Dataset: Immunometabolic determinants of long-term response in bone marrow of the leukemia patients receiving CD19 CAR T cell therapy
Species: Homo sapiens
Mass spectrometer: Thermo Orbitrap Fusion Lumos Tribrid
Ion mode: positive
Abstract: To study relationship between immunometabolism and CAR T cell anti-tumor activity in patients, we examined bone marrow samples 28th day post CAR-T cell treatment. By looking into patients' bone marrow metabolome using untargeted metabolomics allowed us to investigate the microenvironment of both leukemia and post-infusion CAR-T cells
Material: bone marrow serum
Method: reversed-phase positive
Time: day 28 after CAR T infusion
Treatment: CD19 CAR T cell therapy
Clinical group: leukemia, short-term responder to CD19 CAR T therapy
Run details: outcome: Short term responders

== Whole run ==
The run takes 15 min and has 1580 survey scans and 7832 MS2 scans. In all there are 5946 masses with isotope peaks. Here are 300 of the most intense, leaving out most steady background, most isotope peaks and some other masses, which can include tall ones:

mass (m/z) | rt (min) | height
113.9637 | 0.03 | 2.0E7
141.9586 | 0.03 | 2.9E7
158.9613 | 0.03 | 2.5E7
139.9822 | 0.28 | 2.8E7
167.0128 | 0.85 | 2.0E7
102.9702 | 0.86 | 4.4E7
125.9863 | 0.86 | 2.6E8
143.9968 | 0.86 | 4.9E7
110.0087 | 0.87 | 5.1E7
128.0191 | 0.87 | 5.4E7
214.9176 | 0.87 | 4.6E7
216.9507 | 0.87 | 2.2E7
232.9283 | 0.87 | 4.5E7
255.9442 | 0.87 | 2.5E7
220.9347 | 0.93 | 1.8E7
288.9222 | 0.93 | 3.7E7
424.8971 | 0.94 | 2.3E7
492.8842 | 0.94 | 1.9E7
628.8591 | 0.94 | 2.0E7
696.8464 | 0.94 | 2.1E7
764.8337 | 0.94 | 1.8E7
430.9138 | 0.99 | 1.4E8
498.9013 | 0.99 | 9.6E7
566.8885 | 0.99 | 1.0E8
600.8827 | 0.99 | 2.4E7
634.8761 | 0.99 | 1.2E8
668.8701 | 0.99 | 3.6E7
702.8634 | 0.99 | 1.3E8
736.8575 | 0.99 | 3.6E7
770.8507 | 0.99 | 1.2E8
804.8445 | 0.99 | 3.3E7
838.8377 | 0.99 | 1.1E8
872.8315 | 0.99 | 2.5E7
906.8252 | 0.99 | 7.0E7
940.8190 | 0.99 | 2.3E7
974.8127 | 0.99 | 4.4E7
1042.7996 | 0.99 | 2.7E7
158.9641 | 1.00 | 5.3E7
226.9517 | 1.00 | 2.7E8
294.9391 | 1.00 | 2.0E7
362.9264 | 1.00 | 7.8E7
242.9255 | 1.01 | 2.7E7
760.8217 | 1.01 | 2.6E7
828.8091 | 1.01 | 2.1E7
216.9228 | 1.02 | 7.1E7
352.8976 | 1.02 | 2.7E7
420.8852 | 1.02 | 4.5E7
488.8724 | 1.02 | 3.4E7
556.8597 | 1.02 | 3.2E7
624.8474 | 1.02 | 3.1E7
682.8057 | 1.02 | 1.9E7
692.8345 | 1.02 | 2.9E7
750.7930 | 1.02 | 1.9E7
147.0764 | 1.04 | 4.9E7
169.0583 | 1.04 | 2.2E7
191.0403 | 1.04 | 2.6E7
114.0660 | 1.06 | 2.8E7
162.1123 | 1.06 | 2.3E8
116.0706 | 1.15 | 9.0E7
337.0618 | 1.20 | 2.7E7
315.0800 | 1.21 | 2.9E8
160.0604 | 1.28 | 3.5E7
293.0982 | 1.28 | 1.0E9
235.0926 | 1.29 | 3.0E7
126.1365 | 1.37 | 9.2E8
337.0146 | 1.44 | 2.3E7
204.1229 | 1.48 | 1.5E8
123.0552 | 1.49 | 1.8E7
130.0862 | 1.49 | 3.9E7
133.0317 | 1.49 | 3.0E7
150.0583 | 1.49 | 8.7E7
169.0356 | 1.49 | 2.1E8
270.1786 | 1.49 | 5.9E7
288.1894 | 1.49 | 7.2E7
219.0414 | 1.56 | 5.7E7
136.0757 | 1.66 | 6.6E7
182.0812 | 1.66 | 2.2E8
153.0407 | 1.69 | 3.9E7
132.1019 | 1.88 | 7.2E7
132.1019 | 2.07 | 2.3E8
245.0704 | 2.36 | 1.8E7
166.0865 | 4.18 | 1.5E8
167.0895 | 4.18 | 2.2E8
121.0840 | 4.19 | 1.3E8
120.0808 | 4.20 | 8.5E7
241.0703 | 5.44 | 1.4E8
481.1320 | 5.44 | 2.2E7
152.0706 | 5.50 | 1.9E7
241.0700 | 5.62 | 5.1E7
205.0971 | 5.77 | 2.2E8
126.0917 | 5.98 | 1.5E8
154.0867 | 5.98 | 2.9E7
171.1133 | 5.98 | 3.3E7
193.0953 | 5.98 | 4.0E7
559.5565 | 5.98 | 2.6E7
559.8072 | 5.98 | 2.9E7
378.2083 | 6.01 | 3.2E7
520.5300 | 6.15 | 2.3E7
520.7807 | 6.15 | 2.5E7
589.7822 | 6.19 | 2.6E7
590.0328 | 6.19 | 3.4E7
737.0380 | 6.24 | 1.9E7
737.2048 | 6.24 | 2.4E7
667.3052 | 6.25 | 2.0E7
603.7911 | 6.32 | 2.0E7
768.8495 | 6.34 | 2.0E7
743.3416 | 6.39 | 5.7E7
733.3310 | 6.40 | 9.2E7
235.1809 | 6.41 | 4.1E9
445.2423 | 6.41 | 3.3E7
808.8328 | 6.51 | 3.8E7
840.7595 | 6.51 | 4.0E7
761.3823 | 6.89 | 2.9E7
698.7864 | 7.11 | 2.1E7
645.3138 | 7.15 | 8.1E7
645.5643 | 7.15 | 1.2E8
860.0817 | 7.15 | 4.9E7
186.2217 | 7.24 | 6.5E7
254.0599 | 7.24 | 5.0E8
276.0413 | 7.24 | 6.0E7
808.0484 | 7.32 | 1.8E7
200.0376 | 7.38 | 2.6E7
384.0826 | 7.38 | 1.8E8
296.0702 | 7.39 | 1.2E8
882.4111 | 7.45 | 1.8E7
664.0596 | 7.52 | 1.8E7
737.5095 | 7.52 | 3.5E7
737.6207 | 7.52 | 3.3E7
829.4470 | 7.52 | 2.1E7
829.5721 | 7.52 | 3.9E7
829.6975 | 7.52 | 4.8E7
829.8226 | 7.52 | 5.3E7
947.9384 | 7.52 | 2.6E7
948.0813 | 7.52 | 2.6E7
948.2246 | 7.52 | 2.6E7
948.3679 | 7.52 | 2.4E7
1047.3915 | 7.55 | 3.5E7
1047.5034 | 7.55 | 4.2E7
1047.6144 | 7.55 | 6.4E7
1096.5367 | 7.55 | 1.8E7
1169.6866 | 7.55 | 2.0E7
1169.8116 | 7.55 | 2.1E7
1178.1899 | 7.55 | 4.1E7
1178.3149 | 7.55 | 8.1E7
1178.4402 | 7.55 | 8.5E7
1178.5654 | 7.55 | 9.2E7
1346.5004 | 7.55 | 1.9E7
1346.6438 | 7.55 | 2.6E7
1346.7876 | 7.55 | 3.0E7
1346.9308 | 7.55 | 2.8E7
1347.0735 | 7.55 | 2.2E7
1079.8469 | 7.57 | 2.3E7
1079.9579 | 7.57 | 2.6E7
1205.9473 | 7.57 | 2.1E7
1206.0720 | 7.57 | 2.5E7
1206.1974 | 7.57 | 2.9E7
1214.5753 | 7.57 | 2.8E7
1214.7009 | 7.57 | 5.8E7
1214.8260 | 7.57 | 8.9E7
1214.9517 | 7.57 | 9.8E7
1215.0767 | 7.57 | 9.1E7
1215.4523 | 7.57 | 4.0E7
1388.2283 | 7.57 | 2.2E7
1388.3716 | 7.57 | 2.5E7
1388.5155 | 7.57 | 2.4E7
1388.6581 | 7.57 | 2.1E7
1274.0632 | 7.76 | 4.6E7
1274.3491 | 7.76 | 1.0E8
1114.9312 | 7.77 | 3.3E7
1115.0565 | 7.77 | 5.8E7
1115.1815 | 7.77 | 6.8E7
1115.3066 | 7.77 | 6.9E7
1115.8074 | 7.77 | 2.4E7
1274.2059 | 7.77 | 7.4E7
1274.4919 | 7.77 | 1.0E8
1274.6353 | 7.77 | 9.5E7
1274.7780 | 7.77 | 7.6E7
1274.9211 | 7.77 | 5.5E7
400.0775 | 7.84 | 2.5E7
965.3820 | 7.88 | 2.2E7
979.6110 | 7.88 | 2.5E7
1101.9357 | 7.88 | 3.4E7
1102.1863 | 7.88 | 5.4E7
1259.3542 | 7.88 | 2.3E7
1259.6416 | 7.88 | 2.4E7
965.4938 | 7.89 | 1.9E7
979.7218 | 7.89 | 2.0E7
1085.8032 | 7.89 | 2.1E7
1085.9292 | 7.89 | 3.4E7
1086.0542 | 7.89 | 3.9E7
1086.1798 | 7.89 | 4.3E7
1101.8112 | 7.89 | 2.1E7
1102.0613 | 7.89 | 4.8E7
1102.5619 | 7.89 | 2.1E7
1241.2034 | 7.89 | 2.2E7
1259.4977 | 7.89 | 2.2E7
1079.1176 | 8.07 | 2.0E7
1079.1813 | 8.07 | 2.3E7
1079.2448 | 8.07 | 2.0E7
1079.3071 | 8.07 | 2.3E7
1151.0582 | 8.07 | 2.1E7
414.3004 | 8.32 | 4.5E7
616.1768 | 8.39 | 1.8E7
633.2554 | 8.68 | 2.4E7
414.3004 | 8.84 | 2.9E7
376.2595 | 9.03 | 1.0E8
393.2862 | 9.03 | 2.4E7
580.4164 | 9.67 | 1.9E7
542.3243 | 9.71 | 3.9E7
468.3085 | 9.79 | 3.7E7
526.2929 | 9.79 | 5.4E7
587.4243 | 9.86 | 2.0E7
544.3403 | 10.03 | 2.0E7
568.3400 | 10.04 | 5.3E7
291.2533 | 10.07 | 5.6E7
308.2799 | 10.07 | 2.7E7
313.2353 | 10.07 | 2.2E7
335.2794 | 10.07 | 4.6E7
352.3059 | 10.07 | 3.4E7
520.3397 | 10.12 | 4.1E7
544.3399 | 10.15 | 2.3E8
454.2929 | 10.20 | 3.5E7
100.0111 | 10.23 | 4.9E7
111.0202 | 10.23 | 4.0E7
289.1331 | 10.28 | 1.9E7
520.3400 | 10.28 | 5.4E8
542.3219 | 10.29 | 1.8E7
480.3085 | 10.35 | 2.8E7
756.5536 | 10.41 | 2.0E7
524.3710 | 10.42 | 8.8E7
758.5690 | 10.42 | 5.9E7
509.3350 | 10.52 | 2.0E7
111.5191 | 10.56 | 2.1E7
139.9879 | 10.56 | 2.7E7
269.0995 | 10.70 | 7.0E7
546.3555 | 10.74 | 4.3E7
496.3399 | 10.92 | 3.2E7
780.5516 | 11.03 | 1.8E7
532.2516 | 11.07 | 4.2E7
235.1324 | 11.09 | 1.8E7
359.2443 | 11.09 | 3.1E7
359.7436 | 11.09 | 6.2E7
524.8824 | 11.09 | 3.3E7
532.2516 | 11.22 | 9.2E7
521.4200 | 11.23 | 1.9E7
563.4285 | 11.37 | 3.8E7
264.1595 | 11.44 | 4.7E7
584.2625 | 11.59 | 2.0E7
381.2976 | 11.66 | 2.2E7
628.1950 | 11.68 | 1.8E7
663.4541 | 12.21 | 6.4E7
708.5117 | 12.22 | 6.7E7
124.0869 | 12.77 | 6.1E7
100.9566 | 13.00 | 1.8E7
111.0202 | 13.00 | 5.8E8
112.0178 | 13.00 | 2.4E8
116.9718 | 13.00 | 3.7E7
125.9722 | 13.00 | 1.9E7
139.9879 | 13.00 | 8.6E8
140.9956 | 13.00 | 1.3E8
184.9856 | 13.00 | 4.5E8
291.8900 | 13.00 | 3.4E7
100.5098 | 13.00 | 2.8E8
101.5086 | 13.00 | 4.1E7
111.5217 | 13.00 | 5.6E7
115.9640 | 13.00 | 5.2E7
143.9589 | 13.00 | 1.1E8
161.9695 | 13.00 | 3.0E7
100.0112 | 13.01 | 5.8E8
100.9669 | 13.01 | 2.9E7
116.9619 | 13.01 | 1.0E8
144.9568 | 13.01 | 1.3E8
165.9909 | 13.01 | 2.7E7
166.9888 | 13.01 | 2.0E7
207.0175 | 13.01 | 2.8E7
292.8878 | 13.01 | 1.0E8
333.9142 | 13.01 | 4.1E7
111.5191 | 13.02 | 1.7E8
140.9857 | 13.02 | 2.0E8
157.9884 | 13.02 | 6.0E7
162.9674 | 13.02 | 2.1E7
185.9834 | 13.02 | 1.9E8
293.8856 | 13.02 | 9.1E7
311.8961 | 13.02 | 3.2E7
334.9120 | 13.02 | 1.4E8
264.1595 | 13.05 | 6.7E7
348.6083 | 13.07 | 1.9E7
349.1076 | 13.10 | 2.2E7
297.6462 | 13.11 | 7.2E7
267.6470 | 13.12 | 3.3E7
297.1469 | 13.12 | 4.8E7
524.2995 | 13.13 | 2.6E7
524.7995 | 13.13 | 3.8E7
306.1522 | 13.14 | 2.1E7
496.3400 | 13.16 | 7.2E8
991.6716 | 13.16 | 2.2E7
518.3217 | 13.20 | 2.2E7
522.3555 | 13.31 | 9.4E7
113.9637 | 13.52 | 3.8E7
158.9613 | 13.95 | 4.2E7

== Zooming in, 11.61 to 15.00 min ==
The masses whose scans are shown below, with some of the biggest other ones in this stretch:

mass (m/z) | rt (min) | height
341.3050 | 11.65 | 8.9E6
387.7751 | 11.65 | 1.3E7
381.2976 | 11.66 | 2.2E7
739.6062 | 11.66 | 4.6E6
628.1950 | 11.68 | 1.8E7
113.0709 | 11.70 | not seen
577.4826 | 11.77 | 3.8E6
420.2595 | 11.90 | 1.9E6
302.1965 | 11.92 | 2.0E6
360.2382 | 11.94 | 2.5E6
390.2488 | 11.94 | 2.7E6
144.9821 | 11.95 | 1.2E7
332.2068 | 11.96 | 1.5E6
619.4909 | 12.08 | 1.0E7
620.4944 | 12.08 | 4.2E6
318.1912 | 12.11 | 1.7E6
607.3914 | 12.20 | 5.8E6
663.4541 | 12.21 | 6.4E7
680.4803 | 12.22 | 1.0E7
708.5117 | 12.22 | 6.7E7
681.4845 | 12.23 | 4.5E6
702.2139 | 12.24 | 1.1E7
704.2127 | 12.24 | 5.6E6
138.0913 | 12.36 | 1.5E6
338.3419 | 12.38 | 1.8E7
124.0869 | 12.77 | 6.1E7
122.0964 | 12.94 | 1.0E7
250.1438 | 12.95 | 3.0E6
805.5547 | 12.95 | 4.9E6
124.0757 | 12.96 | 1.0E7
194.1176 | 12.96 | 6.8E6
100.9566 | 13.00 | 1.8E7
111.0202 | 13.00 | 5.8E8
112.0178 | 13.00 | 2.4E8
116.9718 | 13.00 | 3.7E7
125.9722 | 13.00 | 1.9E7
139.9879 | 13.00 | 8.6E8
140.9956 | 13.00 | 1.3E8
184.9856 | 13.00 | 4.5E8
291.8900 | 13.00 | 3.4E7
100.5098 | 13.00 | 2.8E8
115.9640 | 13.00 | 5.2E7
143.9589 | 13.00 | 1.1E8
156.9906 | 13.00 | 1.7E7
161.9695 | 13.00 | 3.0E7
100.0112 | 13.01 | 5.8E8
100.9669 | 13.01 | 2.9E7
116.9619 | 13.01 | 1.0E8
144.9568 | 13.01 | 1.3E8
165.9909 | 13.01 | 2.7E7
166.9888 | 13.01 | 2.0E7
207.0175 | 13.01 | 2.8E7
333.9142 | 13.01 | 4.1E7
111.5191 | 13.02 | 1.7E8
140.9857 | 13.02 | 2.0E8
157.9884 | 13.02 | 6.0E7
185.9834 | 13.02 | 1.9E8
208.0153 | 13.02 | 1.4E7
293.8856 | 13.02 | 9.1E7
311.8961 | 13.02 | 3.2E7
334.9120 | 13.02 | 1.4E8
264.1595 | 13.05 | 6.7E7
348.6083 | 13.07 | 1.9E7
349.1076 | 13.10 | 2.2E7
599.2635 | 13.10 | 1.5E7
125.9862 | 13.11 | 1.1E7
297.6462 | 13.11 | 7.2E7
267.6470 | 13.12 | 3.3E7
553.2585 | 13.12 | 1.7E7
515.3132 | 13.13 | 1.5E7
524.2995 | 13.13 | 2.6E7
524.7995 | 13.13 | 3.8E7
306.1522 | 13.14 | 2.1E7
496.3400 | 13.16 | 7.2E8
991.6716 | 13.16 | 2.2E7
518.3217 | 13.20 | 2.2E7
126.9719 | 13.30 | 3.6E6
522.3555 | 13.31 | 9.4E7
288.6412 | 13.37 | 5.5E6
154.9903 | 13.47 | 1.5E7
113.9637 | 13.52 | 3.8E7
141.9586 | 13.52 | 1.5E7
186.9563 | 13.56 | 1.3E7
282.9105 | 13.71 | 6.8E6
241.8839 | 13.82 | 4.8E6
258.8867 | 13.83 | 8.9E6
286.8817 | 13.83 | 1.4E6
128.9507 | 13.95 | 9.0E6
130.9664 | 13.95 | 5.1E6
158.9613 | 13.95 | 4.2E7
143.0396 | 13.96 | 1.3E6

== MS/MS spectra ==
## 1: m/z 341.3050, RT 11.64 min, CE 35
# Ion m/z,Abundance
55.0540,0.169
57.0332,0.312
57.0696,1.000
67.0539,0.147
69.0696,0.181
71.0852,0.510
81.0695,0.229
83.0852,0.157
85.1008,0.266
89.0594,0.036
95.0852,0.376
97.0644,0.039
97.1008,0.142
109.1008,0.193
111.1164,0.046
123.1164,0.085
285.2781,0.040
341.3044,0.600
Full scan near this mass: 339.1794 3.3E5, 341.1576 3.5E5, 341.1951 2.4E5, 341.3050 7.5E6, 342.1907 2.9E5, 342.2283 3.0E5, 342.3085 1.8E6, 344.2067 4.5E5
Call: The ion is C21H41O3+.
Fragment ions: m/z 55.0540 C4H7+ | m/z 57.0332 C3H5O+ | m/z 57.0696 C4H9+ | m/z 67.0539 C5H7+ | m/z 69.0696 C5H9+ | m/z 71.0852 C5H11+ | m/z 81.0695 C6H9+ | m/z 83.0852 C6H11+ | m/z 85.1008 C6H13+ | m/z 95.0852 C7H11+ | m/z 97.1008 C7H13+ | m/z 109.1008 C8H13+ | m/z 111.1164 C8H15+ | m/z 123.1164 C9H15+ | m/z 285.2781 C18H37O2+ loss of C3H4O | m/z 341.3044 C21H41O3+ (precursor)

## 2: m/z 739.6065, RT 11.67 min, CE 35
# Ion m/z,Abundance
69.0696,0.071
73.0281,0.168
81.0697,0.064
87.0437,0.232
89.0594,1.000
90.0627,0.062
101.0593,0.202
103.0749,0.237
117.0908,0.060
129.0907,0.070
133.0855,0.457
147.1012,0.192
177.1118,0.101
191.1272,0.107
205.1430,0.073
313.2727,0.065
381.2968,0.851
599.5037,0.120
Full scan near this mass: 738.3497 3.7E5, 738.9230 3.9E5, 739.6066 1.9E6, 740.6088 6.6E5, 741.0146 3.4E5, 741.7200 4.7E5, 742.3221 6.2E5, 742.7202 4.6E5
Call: Ion formula probably C42H84NaO8+. This spectrum alone may not be enough to confirm it.
Fragment ions: m/z 69.0696 C5H9+ | m/z 73.0281 C3H5O2+ | m/z 81.0697 C6H9+ | m/z 87.0437 C4H7O2+ | m/z 101.0593 C5H9O2+ | m/z 103.0749 C5H11O2+ | m/z 117.0908 C6H13O2+ | m/z 129.0907 C7H13O2+ | m/z 147.1012 C7H15O3+ | m/z 191.1272 C9H19O4+ | m/z 205.1430 C10H21O4+ | m/z 313.2727 C19H37O3+ | m/z 381.2968 C21H42NaO4+

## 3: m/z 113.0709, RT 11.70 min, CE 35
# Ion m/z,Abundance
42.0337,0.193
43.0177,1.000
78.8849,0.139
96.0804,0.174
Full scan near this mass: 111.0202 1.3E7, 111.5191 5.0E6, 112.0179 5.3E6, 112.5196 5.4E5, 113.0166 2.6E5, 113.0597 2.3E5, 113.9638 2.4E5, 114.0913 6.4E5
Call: The ion is C5H9N2O+.
Fragment ions: m/z 42.0337 C2H4N+ loss of C3H5NO | m/z 43.0177 C2H3O+ loss of C3H6N2

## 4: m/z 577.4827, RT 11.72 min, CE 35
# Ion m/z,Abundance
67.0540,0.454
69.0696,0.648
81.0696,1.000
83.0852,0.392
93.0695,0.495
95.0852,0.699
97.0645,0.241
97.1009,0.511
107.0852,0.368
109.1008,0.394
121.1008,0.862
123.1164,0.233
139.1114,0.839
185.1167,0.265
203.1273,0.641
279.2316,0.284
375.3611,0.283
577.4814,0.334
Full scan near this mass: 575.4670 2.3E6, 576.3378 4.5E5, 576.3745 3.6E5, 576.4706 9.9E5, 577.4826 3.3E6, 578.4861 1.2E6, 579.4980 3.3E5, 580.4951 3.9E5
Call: The ion is C36H65O5+.
Fragment ions: m/z 67.0540 C5H7+ | m/z 69.0696 C5H9+ | m/z 81.0696 C6H9+ | m/z 83.0852 C6H11+ | m/z 93.0695 C7H9+ | m/z 95.0852 C7H11+ | m/z 97.0645 C6H9O+ | m/z 97.1009 C7H13+ | m/z 107.0852 C8H11+ | m/z 109.1008 C8H13+ | m/z 121.1008 C9H13+ | m/z 123.1164 C9H15+ | m/z 139.1114 C9H15O+ | m/z 185.1167 C10H17O3+ | m/z 203.1273 C10H19O4+ | m/z 279.2316 C18H31O2+ | m/z 375.3611 C26H47O+ | m/z 577.4814 C36H65O5+ (precursor)

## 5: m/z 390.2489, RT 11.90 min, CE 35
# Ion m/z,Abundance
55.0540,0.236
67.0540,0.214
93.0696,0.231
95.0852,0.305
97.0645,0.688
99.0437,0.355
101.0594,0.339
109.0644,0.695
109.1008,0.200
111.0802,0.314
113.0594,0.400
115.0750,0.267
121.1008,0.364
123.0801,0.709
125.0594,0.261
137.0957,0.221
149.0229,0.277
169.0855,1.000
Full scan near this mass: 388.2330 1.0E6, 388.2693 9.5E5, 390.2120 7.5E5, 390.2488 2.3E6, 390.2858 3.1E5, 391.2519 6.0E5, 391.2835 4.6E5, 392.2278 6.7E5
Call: Ion formula probably C19H36NO7+.
Fragment ions: m/z 55.0540 C4H7+ | m/z 67.0540 C5H7+ | m/z 93.0696 C7H9+ | m/z 95.0852 C7H11+ | m/z 97.0645 C6H9O+ | m/z 99.0437 C5H7O2+ | m/z 101.0594 C5H9O2+ | m/z 109.0644 C7H9O+ | m/z 109.1008 C8H13+ | m/z 111.0802 C7H11O+ | m/z 113.0594 C6H9O2+ | m/z 115.0750 C6H11O2+ | m/z 121.1008 C9H13+ | m/z 123.0801 C8H11O+ | m/z 125.0594 C7H9O2+ | m/z 137.0957 C9H13O+ | m/z 149.0229 C8H5O3+ | m/z 169.0855 C9H13O3+

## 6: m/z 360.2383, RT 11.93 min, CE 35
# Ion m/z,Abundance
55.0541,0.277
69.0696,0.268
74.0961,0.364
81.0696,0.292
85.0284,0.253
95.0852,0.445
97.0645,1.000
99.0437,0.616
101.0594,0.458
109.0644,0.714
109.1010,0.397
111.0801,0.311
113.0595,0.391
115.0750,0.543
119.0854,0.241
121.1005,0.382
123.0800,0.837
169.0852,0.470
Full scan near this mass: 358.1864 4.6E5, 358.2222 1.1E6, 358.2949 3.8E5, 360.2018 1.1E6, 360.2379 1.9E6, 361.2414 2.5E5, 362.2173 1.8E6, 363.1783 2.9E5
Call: The ion is C18H34NO6+.
Fragment ions: m/z 55.0541 C4H7+ | m/z 69.0696 C5H9+ | m/z 81.0696 C6H9+ | m/z 85.0284 C4H5O2+ | m/z 95.0852 C7H11+ | m/z 97.0645 C6H9O+ | m/z 99.0437 C5H7O2+ | m/z 101.0594 C5H9O2+ | m/z 109.0644 C7H9O+ | m/z 109.1010 C8H13+ | m/z 111.0801 C7H11O+ | m/z 113.0595 C6H9O2+ | m/z 115.0750 C6H11O2+ | m/z 119.0854 C9H11+ | m/z 121.1005 C9H13+ | m/z 123.0800 C8H11O+ | m/z 169.0852 C9H13O3+

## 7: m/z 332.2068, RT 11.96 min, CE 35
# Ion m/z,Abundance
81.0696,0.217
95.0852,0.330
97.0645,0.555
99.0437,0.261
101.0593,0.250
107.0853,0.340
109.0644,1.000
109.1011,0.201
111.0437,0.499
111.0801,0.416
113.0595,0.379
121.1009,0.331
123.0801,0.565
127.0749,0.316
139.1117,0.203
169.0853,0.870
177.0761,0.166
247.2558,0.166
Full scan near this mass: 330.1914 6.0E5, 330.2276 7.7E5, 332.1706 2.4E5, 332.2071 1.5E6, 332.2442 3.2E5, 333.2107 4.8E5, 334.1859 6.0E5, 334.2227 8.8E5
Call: C16H30NO6+; most likely C16H26O6 as [M+NH4]+. No structure assigned.
Fragment ions: m/z 81.0696 C6H9+ | m/z 95.0852 C7H11+ | m/z 97.0645 C6H9O+ | m/z 99.0437 C5H7O2+ | m/z 101.0593 C5H9O2+ | m/z 107.0853 C8H11+ | m/z 109.0644 C7H9O+ | m/z 109.1011 C8H13+ | m/z 111.0437 C6H7O2+ | m/z 111.0801 C7H11O+ | m/z 113.0595 C6H9O2+ | m/z 121.1009 C9H13+ | m/z 123.0801 C8H11O+ | m/z 127.0749 C7H11O2+ | m/z 139.1117 C9H15O+ | m/z 169.0853 C9H13O3+ | m/z 177.0761 C7H13O5+

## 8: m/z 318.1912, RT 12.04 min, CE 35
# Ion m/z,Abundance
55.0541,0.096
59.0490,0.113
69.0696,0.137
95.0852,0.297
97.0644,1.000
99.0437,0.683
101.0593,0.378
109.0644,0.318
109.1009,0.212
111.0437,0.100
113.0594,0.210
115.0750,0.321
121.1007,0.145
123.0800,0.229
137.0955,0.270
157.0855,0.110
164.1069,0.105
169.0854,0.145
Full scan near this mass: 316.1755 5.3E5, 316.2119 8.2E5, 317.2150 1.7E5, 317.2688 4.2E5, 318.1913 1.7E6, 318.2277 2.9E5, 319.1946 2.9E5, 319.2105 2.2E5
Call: The ion is C15H28NO6+.
Fragment ions: m/z 55.0541 C4H7+ | m/z 59.0490 C3H7O+ | m/z 69.0696 C5H9+ | m/z 95.0852 C7H11+ | m/z 97.0644 C6H9O+ | m/z 99.0437 C5H7O2+ | m/z 101.0593 C5H9O2+ | m/z 109.0644 C7H9O+ | m/z 109.1009 C8H13+ | m/z 111.0437 C6H7O2+ | m/z 113.0594 C6H9O2+ | m/z 115.0750 C6H11O2+ | m/z 121.1007 C9H13+ | m/z 123.0800 C8H11O+ | m/z 137.0955 C9H13O+ | m/z 157.0855 C8H13O3+ | m/z 164.1069 C10H14NO+ | m/z 169.0854 C9H13O3+

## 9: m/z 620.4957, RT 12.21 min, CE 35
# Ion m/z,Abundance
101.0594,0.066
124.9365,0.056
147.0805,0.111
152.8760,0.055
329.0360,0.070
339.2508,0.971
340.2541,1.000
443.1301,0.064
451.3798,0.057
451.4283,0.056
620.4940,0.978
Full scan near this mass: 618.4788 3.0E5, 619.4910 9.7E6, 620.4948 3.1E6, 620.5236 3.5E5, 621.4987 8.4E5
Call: The ion is C36H68NaO6+. What was isolated is the M+1 isotope of that ion.

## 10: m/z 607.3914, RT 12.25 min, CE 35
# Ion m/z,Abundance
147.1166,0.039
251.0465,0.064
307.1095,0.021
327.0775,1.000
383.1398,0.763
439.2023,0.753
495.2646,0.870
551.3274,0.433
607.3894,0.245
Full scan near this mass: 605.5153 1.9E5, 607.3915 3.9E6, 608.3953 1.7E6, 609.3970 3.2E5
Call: C38H56O4P+; most likely C38H55O4P as [M+H]+. No structure assigned. Likely class: Organic phosphoric acids and derivatives.
Fragment ions: m/z 251.0465 C12H12O4P+ | m/z 327.0775 C18H16O4P+ | m/z 383.1398 C22H24O4P+ | m/z 439.2023 C26H32O4P+ | m/z 495.2646 C30H40O4P+ | m/z 551.3274 C34H48O4P+ loss of C4H8 | m/z 607.3894 C38H56O4P+ (precursor)
Structure candidates for C38H55O4P [M+H]+, most likely first: 0.15 CC(C)(C)c1ccc(OP(=O)(Oc2ccc(C(C)(C)C)cc2C(C)(C)C)Oc2ccc(C(C)(C)C)cc2C(C)(C)C)cc1 (in silico) | 0.14 (2-tert-butylphenyl) bis(2,4-ditert-butylphenyl) phosphate, CC(C)(C)c1ccc(OP(=O)(Oc2ccccc2C(C)(C)C)Oc2ccc(C(C)(C)C)cc2C(C)(C)C)c(C(C)(C)C)c1 | 0.71 not listed

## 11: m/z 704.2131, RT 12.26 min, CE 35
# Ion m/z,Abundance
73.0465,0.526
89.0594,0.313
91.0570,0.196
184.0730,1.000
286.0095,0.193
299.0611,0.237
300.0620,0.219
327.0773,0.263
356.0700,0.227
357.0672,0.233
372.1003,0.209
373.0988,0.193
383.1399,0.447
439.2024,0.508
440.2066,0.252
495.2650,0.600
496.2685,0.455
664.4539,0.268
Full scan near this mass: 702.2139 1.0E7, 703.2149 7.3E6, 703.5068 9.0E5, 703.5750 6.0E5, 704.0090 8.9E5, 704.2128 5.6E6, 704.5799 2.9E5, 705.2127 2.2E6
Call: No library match. No formula scored well. Fragments with one fitting formula: 89.0594 C4H9O2+.

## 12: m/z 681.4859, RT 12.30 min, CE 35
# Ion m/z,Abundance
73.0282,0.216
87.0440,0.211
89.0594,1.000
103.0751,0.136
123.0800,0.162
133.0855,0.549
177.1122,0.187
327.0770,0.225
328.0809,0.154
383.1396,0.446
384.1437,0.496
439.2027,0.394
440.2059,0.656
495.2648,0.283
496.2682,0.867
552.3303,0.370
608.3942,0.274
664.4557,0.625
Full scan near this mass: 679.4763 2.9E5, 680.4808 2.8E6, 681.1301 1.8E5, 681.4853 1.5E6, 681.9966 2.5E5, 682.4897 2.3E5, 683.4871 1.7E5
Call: Ion formula probably C42H67NO4P+. What was isolated is the M+1 isotope of that ion.

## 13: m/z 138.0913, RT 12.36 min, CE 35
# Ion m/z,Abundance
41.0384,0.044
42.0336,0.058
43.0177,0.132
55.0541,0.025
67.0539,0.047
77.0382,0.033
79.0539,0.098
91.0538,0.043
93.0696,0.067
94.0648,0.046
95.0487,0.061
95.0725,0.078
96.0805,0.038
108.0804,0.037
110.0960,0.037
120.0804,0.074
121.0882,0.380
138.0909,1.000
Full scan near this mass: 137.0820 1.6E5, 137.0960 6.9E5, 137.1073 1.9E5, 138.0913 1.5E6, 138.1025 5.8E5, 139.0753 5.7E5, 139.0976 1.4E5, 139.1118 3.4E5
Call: C8H12NO+; most likely C8H11NO as [M+H]+. No structure assigned.
Fragment ions: m/z 41.0384 C3H5+ loss of C5H7NO | m/z 42.0336 C2H4N+ loss of C6H8O | m/z 43.0177 C2H3O+ loss of C6H9N | m/z 55.0541 C4H7+ loss of C4H5NO | m/z 67.0539 C5H7+ loss of C3H5NO | m/z 77.0382 C6H5+ loss of C2H7NO | m/z 79.0539 C6H7+ loss of C2H5NO | m/z 91.0538 C7H7+ loss of CH5NO | m/z 93.0696 C7H9+ loss of CH3NO | m/z 94.0648 C6H8N+ loss of C2H4O | m/z 95.0487 C6H7O+ loss of C2H5N | m/z 96.0805 C6H10N+ loss of C2H2O | m/z 108.0804 C7H10N+ loss of CH2O | m/z 110.0960 C7H12N+ loss of CO | m/z 120.0804 C8H10N+ loss of H2O | m/z 121.0882 C8H11N+• | m/z 138.0909 C8H12NO+ (precursor)
Structure candidates, most likely first: 0.25 2,4,6-Trimethylpyridine 1-oxide, Cc1cc(C)[n+]([O-])c(C)c1 as [M+H]+ | 0.13 1-hydroxy-2,4,5-trimethylpyridin-1-ium, Cc1cc(C)[n+](O)cc1C as [M]+ | 0.09 1-hydroxy-2,3,6-trimethylpyridin-1-ium, Cc1ccc(C)[n+](O)c1C as [M]+ | 0.07 1-hydroxy-2,3,4-trimethylpyridin-1-ium, Cc1cc[n+](O)c(C)c1C as [M]+ | 0.04 2,3,5-trimethyl-1-oxidopyridin-1-ium, Cc1cc(C)c(C)[n+]([O-])c1 as [M+H]+ | 0.42 not listed

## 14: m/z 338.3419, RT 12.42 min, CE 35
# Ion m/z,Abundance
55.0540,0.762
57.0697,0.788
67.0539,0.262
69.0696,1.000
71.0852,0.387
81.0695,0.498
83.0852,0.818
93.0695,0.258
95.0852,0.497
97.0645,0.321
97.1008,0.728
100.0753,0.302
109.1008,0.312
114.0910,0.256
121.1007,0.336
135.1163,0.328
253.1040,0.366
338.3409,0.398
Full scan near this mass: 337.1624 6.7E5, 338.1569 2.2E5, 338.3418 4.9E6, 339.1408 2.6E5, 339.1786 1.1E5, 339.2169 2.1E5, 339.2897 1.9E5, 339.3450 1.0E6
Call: C22H44NO+; most likely C22H43NO as [M+H]+. No structure assigned. Likely class: Fatty Acyls.
Fragment ions: m/z 55.0540 C4H7+ | m/z 57.0697 C4H9+ | m/z 67.0539 C5H7+ | m/z 69.0696 C5H9+ | m/z 71.0852 C5H11+ | m/z 81.0695 C6H9+ | m/z 83.0852 C6H11+ | m/z 93.0695 C7H9+ | m/z 95.0852 C7H11+ | m/z 97.0645 C6H9O+ | m/z 97.1008 C7H13+ | m/z 100.0753 C5H10NO+ | m/z 109.1008 C8H13+ | m/z 114.0910 C6H12NO+ | m/z 121.1007 C9H13+ | m/z 135.1163 C10H15+ | m/z 338.3409 C22H44NO+ (precursor)

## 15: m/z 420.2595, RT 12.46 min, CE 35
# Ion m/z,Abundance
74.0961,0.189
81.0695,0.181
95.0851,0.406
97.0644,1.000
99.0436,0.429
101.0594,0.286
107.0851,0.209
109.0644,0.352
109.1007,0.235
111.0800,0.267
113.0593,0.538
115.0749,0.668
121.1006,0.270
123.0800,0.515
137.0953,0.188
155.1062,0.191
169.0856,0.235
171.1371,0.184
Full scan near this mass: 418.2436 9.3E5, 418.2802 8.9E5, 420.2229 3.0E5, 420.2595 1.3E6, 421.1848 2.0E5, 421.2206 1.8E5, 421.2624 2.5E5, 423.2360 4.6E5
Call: The ion is C20H38NO8+.
Fragment ions: m/z 81.0695 C6H9+ | m/z 95.0851 C7H11+ | m/z 97.0644 C6H9O+ | m/z 99.0436 C5H7O2+ | m/z 101.0594 C5H9O2+ | m/z 107.0851 C8H11+ | m/z 109.0644 C7H9O+ | m/z 109.1007 C8H13+ | m/z 111.0800 C7H11O+ | m/z 113.0593 C6H9O2+ | m/z 115.0749 C6H11O2+ | m/z 121.1006 C9H13+ | m/z 123.0800 C8H11O+ | m/z 137.0953 C9H13O+ | m/z 155.1062 C9H15O2+ | m/z 169.0856 C9H13O3+ | m/z 171.1371 C10H19O2+

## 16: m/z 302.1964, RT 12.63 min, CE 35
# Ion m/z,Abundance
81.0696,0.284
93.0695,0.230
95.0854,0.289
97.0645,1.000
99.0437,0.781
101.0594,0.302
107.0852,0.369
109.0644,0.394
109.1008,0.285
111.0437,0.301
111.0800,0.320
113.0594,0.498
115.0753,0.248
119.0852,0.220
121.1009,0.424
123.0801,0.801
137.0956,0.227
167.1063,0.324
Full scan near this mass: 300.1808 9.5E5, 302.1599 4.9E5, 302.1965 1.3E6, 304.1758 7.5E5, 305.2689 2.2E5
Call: Ion formula probably C15H28NO5+.
Fragment ions: m/z 81.0696 C6H9+ | m/z 93.0695 C7H9+ | m/z 95.0854 C7H11+ | m/z 97.0645 C6H9O+ | m/z 99.0437 C5H7O2+ | m/z 101.0594 C5H9O2+ | m/z 107.0852 C8H11+ | m/z 109.0644 C7H9O+ | m/z 109.1008 C8H13+ | m/z 111.0437 C6H7O2+ | m/z 111.0800 C7H11O+ | m/z 113.0594 C6H9O2+ | m/z 115.0753 C6H11O2+ | m/z 119.0852 C9H11+ | m/z 121.1009 C9H13+ | m/z 123.0801 C8H11O+ | m/z 137.0956 C9H13O+ | m/z 167.1063 C10H15O2+

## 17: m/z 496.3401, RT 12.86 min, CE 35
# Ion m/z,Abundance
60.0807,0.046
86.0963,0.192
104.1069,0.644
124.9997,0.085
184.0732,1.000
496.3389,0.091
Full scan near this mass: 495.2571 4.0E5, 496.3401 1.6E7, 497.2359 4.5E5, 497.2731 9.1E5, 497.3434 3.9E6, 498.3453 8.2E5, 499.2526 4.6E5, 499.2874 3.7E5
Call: Level 3: LPC 16:0 | C24H50NO7P | [M+H]+.
Fragment ions: m/z 60.0807 C3H10N+ | m/z 86.0963 C5H12N+ | m/z 104.1069 C5H14NO+ | m/z 124.9997 C2H6O4P+ | m/z 184.0732 C5H15NO4P+ | m/z 496.3389 C24H51NO7P+ (precursor)

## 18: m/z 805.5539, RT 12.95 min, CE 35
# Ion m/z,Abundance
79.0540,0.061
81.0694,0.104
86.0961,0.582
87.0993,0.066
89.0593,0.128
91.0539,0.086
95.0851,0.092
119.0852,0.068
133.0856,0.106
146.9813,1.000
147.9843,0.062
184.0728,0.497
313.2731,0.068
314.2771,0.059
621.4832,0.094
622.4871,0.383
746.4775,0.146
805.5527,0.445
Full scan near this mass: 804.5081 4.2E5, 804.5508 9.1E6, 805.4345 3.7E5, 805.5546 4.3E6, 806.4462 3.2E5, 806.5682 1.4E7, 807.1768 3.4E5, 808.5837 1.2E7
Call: Tentatively the lipid PC 36:4 (C44H80NO8P, [M+Na]+). What was isolated is the M+1 isotope of that ion.

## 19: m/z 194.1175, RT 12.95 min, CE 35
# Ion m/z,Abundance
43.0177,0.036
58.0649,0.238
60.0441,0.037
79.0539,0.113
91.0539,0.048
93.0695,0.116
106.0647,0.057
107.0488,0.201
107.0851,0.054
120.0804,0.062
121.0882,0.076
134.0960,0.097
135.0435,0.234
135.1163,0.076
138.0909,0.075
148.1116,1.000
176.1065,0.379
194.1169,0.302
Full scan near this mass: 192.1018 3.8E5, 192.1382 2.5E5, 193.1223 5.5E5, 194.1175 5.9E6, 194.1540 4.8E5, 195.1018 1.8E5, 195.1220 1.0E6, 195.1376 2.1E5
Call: C11H16NO2+; most likely C11H15NO2 as [M+H]+. No structure assigned.
Fragment ions: m/z 58.0649 C3H8N+ | m/z 79.0539 C6H7+ | m/z 91.0539 C7H7+ | m/z 93.0695 C7H9+ | m/z 106.0647 C7H8N+ loss of C4H8O2 | m/z 107.0488 C7H7O+ loss of C4H9NO | m/z 107.0851 C8H11+ loss of C3H5NO2 | m/z 120.0804 C8H10N+ loss of C3H6O2 | m/z 134.0960 C9H12N+ loss of C2H4O2 | m/z 135.0435 C8H7O2+ loss of C3H9N | m/z 135.1163 C10H15+ loss of CHNO2 | m/z 138.0909 C8H12NO+ loss of C3H4O | m/z 148.1116 C10H14N+ loss of CH2O2 | m/z 176.1065 C11H14NO+ loss of H2O | m/z 194.1169 C11H16NO2+ (precursor)

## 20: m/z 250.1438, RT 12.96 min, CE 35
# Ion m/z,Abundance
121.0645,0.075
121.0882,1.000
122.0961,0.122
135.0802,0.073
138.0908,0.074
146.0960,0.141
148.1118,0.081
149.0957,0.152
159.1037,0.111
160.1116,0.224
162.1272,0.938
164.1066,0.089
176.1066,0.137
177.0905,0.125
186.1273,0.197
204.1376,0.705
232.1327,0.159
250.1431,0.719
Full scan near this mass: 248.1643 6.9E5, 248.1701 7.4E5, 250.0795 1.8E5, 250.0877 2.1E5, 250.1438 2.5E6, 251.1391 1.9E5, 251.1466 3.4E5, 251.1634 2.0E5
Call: The ion is C14H20NO3+.
Fragment ions: m/z 121.0645 C8H9O+ | m/z 121.0882 C8H11N+• | m/z 122.0961 C8H12N+ | m/z 135.0802 C9H11O+ | m/z 138.0908 C8H12NO+ | m/z 146.0960 C10H12N+ | m/z 148.1118 C10H14N+ | m/z 149.0957 C10H13O+ | m/z 159.1037 C11H13N+• | m/z 160.1116 C11H14N+ loss of C3H6O3 | m/z 162.1272 C11H16N+ loss of C3H4O3 | m/z 164.1066 C10H14NO+ loss of C4H6O2 | m/z 176.1066 C11H14NO+ loss of C3H6O2 | m/z 177.0905 C11H13O2+ loss of C3H7NO | m/z 186.1273 C13H16N+ loss of CH2O2 + H2O | m/z 204.1376 C13H18NO+ loss of CH2O2 | m/z 232.1327 C14H18NO2+ loss of H2O | m/z 250.1431 C14H20NO3+ (precursor)

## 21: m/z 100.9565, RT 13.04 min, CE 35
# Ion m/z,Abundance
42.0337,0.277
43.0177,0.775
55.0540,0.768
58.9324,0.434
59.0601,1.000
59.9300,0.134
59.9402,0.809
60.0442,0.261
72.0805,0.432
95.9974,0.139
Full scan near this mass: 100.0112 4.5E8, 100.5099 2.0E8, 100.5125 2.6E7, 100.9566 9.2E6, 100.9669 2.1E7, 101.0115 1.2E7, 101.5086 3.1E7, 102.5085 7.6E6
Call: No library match. No formula scored well. The spectrum may be mixed.

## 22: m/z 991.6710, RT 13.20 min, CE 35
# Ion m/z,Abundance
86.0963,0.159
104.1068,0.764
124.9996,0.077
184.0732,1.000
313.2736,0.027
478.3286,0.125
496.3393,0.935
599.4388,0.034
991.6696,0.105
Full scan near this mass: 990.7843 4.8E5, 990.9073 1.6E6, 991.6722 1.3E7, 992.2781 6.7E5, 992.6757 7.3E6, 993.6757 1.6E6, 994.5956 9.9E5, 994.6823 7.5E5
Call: This mass peaks at the same time as that of scan 17, and the two masses fit one molecule, C24H50NO7P, as [M+H]+ there and [2M+H]+ here. The ion is then C48H101N2O14P2+.
Fragment ions: m/z 86.0963 C5H12N+ | m/z 104.1068 C5H14NO+ | m/z 124.9996 C2H6O4P+ | m/z 184.0732 C5H15NO4P+ | m/z 478.3286 C24H49NO6P+ | m/z 991.6696 C48H101N2O14P2+ (precursor)

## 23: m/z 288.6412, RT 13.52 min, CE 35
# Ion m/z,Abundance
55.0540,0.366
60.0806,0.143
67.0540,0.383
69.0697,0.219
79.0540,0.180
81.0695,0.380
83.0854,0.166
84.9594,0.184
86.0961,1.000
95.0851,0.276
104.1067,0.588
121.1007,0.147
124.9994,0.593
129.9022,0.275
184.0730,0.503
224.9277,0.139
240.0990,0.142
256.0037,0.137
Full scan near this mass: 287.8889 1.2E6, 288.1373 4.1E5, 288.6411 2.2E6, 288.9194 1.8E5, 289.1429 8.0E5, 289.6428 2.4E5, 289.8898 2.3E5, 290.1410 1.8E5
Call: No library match. No formula scored well. Fragments with one fitting formula: 86.0961 C5H12N+, 83.0854 C6H11+, 81.0695 C6H9+, 79.0540 C6H7+, 69.0697 C5H9+, 67.0540 C5H7+, 60.0806 C3H10N+, 55.0540 C4H7+.

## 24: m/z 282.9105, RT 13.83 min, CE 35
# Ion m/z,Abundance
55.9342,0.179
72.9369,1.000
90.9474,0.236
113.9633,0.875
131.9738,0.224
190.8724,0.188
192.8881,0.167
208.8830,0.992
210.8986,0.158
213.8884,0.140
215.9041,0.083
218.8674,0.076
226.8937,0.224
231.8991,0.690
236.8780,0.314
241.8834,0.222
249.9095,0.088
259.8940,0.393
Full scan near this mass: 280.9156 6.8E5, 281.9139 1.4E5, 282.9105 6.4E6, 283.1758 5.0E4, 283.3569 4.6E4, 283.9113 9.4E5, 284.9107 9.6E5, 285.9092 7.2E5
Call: Likely inorganic or metal-containing ion.

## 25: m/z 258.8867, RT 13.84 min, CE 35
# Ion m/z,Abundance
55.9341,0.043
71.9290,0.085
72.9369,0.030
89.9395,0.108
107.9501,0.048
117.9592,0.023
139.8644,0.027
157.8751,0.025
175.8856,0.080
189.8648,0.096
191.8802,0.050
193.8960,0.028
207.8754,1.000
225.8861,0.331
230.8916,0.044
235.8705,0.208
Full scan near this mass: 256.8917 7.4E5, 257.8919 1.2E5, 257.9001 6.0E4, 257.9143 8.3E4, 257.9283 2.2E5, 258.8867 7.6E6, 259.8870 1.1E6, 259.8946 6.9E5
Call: Likely inorganic or metal-containing ion.

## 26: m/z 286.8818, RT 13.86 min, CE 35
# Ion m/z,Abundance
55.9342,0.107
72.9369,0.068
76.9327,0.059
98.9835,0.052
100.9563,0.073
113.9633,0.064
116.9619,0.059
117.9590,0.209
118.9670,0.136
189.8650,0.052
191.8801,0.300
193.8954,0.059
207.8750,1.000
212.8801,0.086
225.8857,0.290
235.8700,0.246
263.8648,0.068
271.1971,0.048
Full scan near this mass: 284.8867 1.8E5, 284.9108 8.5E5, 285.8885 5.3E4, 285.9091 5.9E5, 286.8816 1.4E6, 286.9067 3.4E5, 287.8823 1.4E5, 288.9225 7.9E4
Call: Likely inorganic or metal-containing ion.

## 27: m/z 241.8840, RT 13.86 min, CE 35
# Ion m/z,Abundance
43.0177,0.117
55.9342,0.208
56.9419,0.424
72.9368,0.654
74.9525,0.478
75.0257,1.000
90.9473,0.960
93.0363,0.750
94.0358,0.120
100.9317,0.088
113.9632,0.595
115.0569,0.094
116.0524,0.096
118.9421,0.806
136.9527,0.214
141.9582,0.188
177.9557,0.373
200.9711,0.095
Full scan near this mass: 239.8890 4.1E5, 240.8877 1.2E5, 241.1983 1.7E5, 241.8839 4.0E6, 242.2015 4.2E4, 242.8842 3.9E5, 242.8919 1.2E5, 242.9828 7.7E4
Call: Likely inorganic or metal-containing ion.

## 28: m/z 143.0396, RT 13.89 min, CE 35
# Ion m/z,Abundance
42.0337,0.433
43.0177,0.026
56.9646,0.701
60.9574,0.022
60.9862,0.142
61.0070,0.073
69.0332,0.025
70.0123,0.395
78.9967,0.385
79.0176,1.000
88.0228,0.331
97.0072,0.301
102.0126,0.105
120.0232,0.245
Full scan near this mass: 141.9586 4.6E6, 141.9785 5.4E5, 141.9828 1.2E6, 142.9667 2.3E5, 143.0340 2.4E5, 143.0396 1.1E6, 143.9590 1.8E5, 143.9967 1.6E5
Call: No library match. No formula scored well. Fragments with one fitting formula: 42.0337 C2H4N+.

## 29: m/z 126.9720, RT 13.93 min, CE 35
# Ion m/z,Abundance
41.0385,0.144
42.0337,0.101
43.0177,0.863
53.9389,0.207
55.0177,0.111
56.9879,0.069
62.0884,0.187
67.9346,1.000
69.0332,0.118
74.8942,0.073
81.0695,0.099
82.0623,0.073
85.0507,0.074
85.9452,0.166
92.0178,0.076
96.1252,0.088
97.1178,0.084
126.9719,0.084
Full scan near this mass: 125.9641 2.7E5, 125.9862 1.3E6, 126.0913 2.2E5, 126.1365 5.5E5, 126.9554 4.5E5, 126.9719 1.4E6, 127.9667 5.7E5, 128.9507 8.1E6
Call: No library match. No formula scored well.

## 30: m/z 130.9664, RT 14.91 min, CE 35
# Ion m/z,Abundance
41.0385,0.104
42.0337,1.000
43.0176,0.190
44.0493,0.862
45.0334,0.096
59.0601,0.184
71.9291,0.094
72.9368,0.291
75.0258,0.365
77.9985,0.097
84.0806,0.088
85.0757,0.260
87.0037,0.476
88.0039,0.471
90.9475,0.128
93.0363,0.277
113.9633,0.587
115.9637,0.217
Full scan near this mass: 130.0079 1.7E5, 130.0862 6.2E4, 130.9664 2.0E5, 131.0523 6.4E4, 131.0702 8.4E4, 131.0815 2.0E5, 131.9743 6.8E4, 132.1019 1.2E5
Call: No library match. No formula scored well. The spectrum may be mixed.

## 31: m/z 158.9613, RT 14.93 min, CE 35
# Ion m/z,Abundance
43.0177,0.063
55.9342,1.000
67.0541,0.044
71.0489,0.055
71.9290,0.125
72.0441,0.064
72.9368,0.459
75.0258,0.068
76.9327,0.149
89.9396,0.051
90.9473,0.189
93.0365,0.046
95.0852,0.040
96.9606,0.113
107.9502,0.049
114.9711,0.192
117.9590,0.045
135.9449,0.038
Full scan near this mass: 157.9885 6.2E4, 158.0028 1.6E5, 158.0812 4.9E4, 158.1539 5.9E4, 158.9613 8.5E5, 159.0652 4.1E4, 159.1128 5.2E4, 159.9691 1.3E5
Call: Likely salt cluster ion.

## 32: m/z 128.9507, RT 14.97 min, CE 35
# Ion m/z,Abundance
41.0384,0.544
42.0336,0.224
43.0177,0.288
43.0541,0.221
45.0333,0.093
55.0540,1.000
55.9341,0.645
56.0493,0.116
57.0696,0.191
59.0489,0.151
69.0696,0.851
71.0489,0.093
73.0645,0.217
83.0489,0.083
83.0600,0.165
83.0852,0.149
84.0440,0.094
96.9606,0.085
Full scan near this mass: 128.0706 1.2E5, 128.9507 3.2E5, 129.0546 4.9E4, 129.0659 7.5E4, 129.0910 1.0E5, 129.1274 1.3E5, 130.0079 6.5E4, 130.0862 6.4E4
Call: Ion formula probably C2H3Cl2O2+. This spectrum alone may not be enough to confirm it. Much of the strong signal is not assigned to this ion. The spectrum may be mixed.

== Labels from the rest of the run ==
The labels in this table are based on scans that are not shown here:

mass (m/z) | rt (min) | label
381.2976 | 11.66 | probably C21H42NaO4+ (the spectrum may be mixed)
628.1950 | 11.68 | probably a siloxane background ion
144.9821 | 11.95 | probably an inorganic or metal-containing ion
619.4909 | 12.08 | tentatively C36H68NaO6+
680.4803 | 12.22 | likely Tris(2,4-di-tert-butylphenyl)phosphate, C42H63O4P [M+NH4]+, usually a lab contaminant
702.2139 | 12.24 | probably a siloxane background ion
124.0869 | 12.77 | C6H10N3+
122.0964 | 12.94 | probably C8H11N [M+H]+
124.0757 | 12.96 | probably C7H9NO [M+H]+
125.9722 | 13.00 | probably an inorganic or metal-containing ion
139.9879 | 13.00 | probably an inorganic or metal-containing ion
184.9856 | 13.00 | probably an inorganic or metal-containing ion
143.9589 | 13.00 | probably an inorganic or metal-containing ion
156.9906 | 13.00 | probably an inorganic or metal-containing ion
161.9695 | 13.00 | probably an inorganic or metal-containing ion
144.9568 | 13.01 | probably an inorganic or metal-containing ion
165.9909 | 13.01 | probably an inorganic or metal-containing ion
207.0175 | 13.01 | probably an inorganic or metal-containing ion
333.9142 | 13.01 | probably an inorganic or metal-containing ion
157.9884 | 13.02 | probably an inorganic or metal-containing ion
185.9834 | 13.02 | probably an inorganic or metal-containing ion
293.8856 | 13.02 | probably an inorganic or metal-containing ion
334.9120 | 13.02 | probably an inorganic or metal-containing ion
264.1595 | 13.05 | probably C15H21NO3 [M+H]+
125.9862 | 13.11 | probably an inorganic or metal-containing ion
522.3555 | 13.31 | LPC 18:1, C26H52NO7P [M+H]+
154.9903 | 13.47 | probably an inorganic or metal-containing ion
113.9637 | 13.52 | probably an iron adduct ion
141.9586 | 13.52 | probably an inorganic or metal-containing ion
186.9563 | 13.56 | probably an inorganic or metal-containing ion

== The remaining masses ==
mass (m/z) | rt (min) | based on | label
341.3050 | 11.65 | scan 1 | C21H41O3+
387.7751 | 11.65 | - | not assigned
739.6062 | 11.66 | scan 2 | tentatively C42H84NaO8+
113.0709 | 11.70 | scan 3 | C5H9N2O+ (not in the survey scan, so doubtful)
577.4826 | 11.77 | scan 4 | C36H65O5+
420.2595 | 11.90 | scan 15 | C20H38NO8+
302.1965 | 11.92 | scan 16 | tentatively C15H28NO5+
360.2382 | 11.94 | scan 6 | C18H34NO6+
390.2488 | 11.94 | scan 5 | tentatively C19H36NO7+
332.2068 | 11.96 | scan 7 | probably C16H26O6 [M+NH4]+
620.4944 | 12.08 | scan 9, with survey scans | probably an isotope peak of 619.4909
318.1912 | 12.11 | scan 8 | C15H28NO6+
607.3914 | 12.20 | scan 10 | probably C38H55O4P [M+H]+
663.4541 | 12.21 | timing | probably [M+H]+ of the molecule that gives 680.4803 (likely Tris(2,4-di-tert-butylphenyl)phosphate), usually a lab contaminant
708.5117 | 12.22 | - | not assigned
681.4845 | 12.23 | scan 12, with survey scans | probably an isotope peak of 680.4803
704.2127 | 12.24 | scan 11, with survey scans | probably an isotope peak of 702.2139
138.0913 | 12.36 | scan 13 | probably C8H11NO [M+H]+
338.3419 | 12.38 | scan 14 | probably C22H43NO [M+H]+
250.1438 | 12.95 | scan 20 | C14H20NO3+
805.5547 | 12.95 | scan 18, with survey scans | probably an isotope peak of 804.5514
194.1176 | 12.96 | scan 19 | probably C11H15NO2 [M+H]+
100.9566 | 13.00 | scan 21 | not assigned
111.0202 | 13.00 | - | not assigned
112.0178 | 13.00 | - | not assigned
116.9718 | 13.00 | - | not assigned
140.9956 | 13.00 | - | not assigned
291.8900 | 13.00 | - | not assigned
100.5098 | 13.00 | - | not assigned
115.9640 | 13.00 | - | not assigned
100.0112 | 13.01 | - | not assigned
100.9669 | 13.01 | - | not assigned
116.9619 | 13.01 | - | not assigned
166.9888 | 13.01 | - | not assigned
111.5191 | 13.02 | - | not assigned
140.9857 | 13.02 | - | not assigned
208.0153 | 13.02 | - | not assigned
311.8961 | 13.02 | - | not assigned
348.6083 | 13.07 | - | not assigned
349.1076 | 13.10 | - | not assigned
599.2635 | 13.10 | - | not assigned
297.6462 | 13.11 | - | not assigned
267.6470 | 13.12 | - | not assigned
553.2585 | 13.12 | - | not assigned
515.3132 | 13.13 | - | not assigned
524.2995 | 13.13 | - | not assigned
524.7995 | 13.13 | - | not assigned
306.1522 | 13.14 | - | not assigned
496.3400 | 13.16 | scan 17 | LPC 16:0, C24H50NO7P [M+H]+
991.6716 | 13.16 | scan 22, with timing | probably [2M+H]+ of the molecule that gives 496.3400 (LPC 16:0)
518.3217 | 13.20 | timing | probably [M+Na]+ of the molecule that gives 496.3400 (LPC 16:0)
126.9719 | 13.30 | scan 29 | not assigned
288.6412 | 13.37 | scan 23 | not assigned
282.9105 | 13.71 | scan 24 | probably an inorganic or metal-containing ion
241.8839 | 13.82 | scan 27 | probably an inorganic or metal-containing ion
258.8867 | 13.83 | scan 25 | probably an inorganic or metal-containing ion
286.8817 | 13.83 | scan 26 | probably an inorganic or metal-containing ion
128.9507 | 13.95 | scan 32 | tentatively C2H3Cl2O2+ (the spectrum may be mixed)
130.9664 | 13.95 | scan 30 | not assigned
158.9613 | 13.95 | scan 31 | probably a salt cluster ion
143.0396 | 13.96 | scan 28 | not assigned

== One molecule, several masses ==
- At 12.22 min, 2 masses probably come from one molecule, likely Tris(2,4-di-tert-butylphenyl)phosphate (C42H63O4P), usually a lab contaminant: 680.4803 [M+NH4]+ and 663.4541 [M+H]+.
- At 13.16 min, 3 masses probably come from one molecule, LPC 16:0 (C24H50NO7P): 496.3400 [M+H]+, 518.3217 [M+Na]+ and 991.6716 [2M+H]+.